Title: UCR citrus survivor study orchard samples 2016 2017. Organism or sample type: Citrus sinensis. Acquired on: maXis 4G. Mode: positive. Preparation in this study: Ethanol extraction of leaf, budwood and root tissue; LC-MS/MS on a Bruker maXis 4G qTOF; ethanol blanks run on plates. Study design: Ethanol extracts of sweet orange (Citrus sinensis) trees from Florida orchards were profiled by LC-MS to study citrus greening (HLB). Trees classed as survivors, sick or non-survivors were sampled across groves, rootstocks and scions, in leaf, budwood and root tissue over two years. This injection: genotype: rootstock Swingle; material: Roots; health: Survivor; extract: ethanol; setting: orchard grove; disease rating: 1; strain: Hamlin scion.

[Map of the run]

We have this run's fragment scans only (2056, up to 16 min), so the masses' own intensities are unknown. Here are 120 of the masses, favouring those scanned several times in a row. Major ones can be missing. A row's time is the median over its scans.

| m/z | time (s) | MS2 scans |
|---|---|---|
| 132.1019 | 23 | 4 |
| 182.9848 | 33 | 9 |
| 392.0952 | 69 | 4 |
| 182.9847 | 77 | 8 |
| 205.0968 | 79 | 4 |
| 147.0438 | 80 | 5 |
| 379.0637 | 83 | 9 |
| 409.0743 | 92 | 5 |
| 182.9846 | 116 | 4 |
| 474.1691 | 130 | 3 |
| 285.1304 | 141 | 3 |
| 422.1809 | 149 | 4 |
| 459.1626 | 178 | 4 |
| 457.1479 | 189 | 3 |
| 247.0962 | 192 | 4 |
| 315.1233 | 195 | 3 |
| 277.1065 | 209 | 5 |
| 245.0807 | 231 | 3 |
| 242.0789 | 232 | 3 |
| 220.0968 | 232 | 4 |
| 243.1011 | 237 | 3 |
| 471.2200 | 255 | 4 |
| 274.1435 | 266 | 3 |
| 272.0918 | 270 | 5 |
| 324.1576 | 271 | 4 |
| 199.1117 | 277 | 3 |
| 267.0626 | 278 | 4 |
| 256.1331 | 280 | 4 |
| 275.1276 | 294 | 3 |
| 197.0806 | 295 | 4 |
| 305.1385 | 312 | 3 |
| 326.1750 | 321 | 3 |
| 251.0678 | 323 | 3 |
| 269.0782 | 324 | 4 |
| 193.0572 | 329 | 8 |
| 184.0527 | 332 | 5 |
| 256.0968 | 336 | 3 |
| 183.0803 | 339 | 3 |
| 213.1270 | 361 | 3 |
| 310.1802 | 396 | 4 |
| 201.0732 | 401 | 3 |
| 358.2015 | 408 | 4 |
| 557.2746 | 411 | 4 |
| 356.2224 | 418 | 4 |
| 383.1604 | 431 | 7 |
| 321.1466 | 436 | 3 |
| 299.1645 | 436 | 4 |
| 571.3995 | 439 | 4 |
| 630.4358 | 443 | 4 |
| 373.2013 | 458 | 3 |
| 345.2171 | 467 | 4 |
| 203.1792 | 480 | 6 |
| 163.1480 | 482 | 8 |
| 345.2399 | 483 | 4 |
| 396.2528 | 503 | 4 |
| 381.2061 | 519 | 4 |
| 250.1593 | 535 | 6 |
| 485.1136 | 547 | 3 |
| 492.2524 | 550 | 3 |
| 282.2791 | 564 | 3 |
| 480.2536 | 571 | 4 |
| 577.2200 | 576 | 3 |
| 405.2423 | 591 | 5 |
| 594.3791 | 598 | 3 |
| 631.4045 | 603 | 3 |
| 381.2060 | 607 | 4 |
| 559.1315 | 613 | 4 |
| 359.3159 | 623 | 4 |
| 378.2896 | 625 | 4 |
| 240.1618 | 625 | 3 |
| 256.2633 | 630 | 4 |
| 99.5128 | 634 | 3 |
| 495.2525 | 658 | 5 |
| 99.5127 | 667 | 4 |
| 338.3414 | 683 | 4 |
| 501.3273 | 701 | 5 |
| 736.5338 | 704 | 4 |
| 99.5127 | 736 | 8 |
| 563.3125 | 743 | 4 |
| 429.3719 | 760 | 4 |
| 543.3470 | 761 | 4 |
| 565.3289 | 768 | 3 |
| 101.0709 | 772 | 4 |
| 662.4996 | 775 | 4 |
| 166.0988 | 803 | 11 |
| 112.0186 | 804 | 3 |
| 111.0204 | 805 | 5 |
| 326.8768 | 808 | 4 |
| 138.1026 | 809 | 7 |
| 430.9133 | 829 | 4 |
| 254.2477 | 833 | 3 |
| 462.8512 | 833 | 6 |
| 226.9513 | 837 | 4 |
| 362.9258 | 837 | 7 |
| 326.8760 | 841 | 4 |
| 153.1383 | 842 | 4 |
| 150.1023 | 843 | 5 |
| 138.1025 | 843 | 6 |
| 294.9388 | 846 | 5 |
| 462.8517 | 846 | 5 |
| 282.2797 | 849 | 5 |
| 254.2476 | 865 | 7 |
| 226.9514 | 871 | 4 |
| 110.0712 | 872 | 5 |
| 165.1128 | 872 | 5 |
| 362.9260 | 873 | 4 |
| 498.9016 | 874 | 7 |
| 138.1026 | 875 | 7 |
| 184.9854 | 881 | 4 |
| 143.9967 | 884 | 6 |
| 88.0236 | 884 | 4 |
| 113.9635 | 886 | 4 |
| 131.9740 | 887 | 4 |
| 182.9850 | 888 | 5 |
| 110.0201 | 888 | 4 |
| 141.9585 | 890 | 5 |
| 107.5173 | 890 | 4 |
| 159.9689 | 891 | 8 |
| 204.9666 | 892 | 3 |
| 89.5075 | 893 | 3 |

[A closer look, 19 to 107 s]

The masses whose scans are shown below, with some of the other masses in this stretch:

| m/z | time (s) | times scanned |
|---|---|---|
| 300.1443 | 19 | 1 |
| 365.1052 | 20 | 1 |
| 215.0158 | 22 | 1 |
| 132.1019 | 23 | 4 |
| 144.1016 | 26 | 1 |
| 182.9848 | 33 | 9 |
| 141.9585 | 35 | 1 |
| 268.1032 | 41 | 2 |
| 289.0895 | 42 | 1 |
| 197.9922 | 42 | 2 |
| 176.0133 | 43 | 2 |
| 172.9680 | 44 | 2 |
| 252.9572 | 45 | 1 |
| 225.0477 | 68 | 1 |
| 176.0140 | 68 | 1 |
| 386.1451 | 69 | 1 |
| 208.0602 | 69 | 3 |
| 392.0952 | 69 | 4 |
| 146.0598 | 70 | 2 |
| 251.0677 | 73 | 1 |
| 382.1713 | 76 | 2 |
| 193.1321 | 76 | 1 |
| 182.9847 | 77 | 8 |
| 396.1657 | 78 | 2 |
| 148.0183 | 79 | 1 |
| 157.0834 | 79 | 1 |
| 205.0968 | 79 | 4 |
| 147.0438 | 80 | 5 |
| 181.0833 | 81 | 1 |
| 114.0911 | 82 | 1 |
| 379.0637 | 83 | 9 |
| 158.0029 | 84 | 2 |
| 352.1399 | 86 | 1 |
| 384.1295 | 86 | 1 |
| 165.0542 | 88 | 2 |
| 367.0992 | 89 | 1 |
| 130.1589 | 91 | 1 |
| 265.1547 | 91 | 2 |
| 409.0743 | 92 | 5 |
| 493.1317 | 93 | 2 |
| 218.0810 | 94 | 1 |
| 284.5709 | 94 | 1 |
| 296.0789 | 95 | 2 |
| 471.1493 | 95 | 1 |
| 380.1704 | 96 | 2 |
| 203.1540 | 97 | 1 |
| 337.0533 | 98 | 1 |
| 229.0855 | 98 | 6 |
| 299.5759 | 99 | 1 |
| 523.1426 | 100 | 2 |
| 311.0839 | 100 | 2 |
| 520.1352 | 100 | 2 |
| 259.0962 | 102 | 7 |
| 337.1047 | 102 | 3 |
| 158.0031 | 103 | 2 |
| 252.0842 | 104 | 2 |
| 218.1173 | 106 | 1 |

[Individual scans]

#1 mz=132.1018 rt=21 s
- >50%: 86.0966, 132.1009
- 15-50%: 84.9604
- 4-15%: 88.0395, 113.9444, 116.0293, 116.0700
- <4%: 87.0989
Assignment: Fragments: 116.0700 C5H10NO2+, 88.0395 C3H6NO2+, 86.0966 C5H12N+. Likely formula C6H13NO2 ([M+H]+, ion C6H14NO2+). Likely class: Carboxylic acids and derivatives.
Possible structures for C6H13NO2 [M+H]+ (probability): 2-(propylamino)propanoic acid, CCCNC(C)C(=O)O, p=0.10; Leucine, CC(C)CC(N)C(=O)O, p=0.09; none of these, p=0.81

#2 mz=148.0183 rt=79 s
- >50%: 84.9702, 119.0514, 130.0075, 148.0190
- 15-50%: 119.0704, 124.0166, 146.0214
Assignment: Mass differences fit H2O to 130.0075. No confident formula. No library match.

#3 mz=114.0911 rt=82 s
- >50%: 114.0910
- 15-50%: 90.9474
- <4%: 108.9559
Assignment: Composition C6H12NO+; not identified further. A better scan would help confirm this.

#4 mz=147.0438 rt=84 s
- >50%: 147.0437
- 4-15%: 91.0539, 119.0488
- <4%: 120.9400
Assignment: Composition C9H7O2+; not identified further.

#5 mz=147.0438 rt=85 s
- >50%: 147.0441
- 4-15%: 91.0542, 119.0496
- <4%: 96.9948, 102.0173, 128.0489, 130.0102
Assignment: Composition C9H7O2+; not identified further.

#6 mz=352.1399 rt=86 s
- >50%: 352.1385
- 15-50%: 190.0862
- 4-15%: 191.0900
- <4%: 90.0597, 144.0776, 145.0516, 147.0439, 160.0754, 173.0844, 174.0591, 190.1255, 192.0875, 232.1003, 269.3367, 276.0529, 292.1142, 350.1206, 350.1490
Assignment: Likely formula C17H21NO7 ([M+H]+, ion C17H22NO7+).
Possible structures for C17H21NO7 [M+H]+ (probability): Cn1c(=O)cc(COC2OC(CO)C(O)C(O)C2O)c2ccccc21 (in silico), p=0.12; Cn1c(COC2OC(CO)C(O)C(O)C2O)cc(=O)c2ccccc21 (in silico), p=0.09; none of these, p=0.79

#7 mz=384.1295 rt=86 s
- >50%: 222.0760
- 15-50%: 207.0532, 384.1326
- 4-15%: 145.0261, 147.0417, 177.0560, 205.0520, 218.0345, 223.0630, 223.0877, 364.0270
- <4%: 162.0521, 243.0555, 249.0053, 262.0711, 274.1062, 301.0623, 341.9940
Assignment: Mass differences fit C6H10O5 to 222.0760. Ion formula probably C17H22NO9+. A better scan would help confirm this.

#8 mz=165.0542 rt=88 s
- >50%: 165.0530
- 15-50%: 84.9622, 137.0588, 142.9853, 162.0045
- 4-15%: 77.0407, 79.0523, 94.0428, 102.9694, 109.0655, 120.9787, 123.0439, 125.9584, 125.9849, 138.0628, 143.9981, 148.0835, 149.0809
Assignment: Mass differences fit CO to 137.0588, C2H2O to 123.0439. Composition C9H9O3+; not identified further. A better scan would help confirm this.

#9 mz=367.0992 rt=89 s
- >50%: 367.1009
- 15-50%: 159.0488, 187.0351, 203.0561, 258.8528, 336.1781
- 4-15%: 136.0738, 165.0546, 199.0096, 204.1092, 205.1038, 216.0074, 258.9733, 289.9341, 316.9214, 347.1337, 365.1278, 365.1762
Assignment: Mass differences fit C6H12O6 to 187.0351. Assigned product ions: 203.0561 C8H11O6+, 187.0351 C9H8NaO3+, 165.0546 C9H9O3+. Ion formula probably C15H20NaO9+.

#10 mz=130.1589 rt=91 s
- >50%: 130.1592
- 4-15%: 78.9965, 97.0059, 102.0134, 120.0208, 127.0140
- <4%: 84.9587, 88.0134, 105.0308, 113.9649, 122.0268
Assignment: Ion formula probably C8H20N+.

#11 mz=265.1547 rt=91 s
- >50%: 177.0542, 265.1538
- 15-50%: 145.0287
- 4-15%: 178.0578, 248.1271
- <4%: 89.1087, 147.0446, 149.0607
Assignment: Level 2: Feruloylputrescine | C14H20N2O3 | [M+H]+ | COc1cc(C=CC(=O)NCCCCN)ccc1O No standard was run, so an isomer is possible. Belongs to Phenylpropanoids and polyketides / Cinnamic acids and derivatives.

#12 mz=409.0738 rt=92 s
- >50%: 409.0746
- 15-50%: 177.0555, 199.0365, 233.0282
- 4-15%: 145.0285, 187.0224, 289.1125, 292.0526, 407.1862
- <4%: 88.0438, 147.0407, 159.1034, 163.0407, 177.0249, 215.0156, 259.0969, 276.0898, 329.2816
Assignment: Ion formula probably C16H18NaO11+.
Possible structures for C16H18O11 [M+Na]+ (probability): O-Feruloylgalactaric acid, COc1cc(C=CC(=O)OC(C(=O)O)C(O)C(O)C(O)C(=O)O)ccc1O, p=0.14; none of these, p=0.86

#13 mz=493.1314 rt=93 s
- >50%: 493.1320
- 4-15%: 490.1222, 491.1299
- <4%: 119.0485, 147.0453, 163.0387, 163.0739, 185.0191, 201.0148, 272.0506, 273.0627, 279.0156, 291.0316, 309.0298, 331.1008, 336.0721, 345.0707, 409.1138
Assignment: Fragment formulas: 409.1138 C19H21O10+, 185.0191 C9H6NaO3+, 163.0387 C9H7O3+. Composition C21H26NaO12+; not identified further.

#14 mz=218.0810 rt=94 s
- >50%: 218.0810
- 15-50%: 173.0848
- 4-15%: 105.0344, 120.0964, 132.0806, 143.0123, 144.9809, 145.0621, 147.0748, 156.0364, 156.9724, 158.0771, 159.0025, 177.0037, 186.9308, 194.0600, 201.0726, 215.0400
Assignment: Mass differences fit C3H2O3 to 132.0806. Likely formula C12H11NO3 ([M+H]+, ion C12H12NO3+).

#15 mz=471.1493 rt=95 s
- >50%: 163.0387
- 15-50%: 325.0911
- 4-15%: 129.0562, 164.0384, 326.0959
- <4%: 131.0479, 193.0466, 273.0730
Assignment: Likely formula C21H26O12 ([M+H]+, ion C21H27O12+).
Possible structures for C21H26O12 [M+H]+ (probability): CC1OC(OCC2OC(Oc3ccc4ccc(=O)oc4c3)C(O)C(O)C2O)C(O)C(O)C1O, p=0.43; CC1OC(OC2C(Oc3ccc4ccc(=O)oc4c3)OC(CO)C(O)C2O)C(O)C(O)C1O, p=0.06; none of these, p=0.51

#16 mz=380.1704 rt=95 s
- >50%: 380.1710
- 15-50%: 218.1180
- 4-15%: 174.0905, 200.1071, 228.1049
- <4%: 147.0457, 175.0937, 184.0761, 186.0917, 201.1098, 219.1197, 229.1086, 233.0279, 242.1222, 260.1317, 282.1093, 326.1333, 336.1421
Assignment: Assigned ions: 336.1421 C17H22NO6+, 218.1180 C13H16NO2+, 200.1071 C13H14NO+, 186.0917 C12H12NO+, 174.0905 C11H12NO+. Likely formula C19H25NO7 ([M+H]+, ion C19H26NO7+).

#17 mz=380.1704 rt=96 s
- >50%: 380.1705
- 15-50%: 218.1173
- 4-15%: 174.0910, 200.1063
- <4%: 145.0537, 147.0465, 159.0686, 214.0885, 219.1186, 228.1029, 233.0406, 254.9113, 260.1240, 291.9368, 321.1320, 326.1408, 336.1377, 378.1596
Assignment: Mass differences fit C6H10O5 to 218.1173, C6H12O6 to 200.1063. Likely formula C19H25NO7 ([M+H]+, ion C19H26NO7+). A better scan would help confirm this.

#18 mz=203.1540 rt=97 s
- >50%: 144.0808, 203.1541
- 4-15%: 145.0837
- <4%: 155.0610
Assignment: Composition C13H19N2+; not identified further. Likely class: Indoles and derivatives.

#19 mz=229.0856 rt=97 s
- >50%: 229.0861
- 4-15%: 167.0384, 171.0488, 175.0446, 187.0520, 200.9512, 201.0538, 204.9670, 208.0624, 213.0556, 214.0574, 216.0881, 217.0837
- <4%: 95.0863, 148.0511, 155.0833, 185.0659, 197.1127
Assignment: Mass differences fit C2H4 to 201.0538. Ion formula probably C14H13O3+.

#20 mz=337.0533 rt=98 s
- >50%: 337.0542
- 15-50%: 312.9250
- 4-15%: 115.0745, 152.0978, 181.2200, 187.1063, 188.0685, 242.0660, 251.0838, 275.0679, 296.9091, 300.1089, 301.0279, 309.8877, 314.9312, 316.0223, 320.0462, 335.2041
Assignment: Composition C13H14NaO9+; not identified further. Another ion of the same compound would help confirm this.

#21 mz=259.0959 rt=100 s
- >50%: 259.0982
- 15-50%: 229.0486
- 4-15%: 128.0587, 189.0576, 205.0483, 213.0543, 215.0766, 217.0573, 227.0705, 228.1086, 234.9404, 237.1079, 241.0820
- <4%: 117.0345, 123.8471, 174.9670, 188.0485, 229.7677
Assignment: Mass differences fit CH4O to 227.0705, C2H6O to 213.0543. Assigned product ions: 229.0486 C13H9O4+, 227.0705 C14H11O3+, 213.0543 C13H9O3+, 205.0483 C11H9O4+. Composition C15H15O4+; not identified further.

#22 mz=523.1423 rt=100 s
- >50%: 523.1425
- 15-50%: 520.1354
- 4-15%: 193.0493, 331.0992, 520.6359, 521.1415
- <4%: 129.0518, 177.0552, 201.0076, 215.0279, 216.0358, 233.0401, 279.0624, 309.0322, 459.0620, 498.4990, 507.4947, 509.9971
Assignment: Ion formula probably C22H28NaO13+. A better scan would help confirm this.

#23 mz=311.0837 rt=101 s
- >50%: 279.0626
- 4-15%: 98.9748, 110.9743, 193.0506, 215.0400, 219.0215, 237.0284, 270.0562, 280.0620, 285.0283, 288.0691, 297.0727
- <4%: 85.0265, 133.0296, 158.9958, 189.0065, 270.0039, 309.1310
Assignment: Likely metal adduct ion.

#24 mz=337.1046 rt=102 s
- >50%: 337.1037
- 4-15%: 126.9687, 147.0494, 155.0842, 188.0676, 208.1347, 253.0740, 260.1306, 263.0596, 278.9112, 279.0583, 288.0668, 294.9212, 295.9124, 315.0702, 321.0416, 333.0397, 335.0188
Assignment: Ion formula probably C18H18NaO5+. A better scan would help confirm this.

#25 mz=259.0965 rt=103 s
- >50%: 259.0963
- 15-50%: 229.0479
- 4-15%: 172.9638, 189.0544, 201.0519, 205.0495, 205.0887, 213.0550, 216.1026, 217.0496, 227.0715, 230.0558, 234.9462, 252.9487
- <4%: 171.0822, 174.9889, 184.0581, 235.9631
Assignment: Mass differences fit CH4O to 227.0715, C3H6 to 217.0496, C2H6O to 213.0550. Composition C15H15O4+; not identified further.

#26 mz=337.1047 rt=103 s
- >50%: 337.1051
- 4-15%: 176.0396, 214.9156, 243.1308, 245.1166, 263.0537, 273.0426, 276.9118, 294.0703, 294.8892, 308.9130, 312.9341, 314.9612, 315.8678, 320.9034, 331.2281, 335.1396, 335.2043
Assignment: Ion formula probably C18H18NaO5+. A better scan would help confirm this.

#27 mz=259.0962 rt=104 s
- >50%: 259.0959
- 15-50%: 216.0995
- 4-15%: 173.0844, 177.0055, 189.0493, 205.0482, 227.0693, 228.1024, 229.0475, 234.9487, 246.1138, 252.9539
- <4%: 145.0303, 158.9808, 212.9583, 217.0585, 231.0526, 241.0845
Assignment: Mass differences fit H2O to 241.0845, CH4O to 227.0693. Ion formula probably C15H15O4+.

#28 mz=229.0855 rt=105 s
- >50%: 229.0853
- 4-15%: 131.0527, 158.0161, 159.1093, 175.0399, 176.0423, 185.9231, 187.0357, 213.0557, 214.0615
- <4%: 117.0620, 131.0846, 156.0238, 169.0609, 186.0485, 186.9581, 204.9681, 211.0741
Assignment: Mass differences fit H2O to 211.0741. Peaks explained: 213.0557 C13H9O3+, 175.0399 C10H7O3+, 131.0846 C10H11+. Composition C14H13O3+; not identified further.

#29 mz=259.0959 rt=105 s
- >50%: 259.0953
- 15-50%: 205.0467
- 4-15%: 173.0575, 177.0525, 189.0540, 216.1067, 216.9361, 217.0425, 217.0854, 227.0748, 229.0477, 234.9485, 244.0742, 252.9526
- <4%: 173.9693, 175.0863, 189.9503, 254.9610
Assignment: Mass differences fit C2H2O to 217.0854. Fragments: 229.0477 C13H9O4+, 217.0854 C13H13O3+, 189.0540 C11H9O3+. Ion formula probably C15H15O4+.

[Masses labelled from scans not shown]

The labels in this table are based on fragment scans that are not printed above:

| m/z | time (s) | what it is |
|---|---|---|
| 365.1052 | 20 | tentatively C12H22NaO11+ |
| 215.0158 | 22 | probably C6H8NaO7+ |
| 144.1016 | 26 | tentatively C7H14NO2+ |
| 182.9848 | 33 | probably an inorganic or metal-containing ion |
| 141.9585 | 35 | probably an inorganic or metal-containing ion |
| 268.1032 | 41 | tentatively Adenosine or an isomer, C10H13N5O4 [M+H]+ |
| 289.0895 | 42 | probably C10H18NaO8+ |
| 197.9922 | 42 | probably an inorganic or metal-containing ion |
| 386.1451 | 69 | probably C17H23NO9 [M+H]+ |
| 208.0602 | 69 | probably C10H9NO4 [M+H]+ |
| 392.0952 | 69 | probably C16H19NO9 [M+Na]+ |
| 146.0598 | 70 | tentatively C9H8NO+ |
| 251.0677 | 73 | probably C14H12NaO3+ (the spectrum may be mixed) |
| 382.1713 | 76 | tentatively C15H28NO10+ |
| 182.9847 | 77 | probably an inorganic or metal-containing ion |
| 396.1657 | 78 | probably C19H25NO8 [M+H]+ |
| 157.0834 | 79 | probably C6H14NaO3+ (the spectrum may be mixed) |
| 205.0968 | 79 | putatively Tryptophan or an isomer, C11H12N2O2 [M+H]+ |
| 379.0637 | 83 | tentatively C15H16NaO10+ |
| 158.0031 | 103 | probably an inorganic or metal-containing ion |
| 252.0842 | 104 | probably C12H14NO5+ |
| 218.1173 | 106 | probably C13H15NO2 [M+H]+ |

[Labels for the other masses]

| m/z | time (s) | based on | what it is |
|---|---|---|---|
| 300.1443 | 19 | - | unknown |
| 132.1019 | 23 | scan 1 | probably C6H13NO2 [M+H]+ |
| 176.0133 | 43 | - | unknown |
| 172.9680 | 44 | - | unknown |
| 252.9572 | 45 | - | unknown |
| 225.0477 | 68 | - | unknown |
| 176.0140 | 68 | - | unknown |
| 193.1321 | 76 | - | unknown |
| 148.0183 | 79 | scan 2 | unknown |
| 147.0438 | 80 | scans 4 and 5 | C9H7O2+ |
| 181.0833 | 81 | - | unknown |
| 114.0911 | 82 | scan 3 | probably C6H12NO+ |
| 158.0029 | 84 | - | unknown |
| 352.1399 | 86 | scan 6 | probably C17H21NO7 [M+H]+ |
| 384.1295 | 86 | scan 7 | tentatively C17H22NO9+ |
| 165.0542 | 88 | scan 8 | probably C9H9O3+ |
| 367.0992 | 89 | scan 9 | tentatively C15H20NaO9+ |
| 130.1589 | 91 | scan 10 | tentatively C8H20N+ |
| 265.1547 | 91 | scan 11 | putatively Feruloylputrescine, C14H20N2O3 [M+H]+ |
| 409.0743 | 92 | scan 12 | tentatively C16H18NaO11+ |
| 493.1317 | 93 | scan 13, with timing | probably [M+Na]+ of the molecule that gives 471.1493 (C21H26O12) |
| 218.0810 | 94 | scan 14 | probably C12H11NO3 [M+H]+ |
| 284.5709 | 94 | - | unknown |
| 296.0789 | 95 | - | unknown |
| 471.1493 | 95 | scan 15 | probably C21H26O12 [M+H]+ |
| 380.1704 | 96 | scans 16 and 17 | probably C19H25NO7 [M+H]+ |
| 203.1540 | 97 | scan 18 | C13H19N2+ |
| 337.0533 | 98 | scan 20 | probably C13H14NaO9+ |
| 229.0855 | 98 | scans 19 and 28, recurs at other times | tentatively C14H13O3+ (perhaps background, or a peak's tail) |
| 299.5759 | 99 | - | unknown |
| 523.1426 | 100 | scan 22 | tentatively C22H28NaO13+ |
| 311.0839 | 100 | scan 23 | probably a metal adduct ion |
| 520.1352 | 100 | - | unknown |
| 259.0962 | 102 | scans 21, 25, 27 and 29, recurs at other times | probably C15H15O4+ (perhaps background, or a peak's tail) |
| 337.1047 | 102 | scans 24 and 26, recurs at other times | tentatively C18H18NaO5+ (perhaps background, or a peak's tail) |

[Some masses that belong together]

- At 95 s, 2 masses probably come from one molecule, C21H26O12: 471.1493 [M+H]+ and 493.1317 [M+Na]+.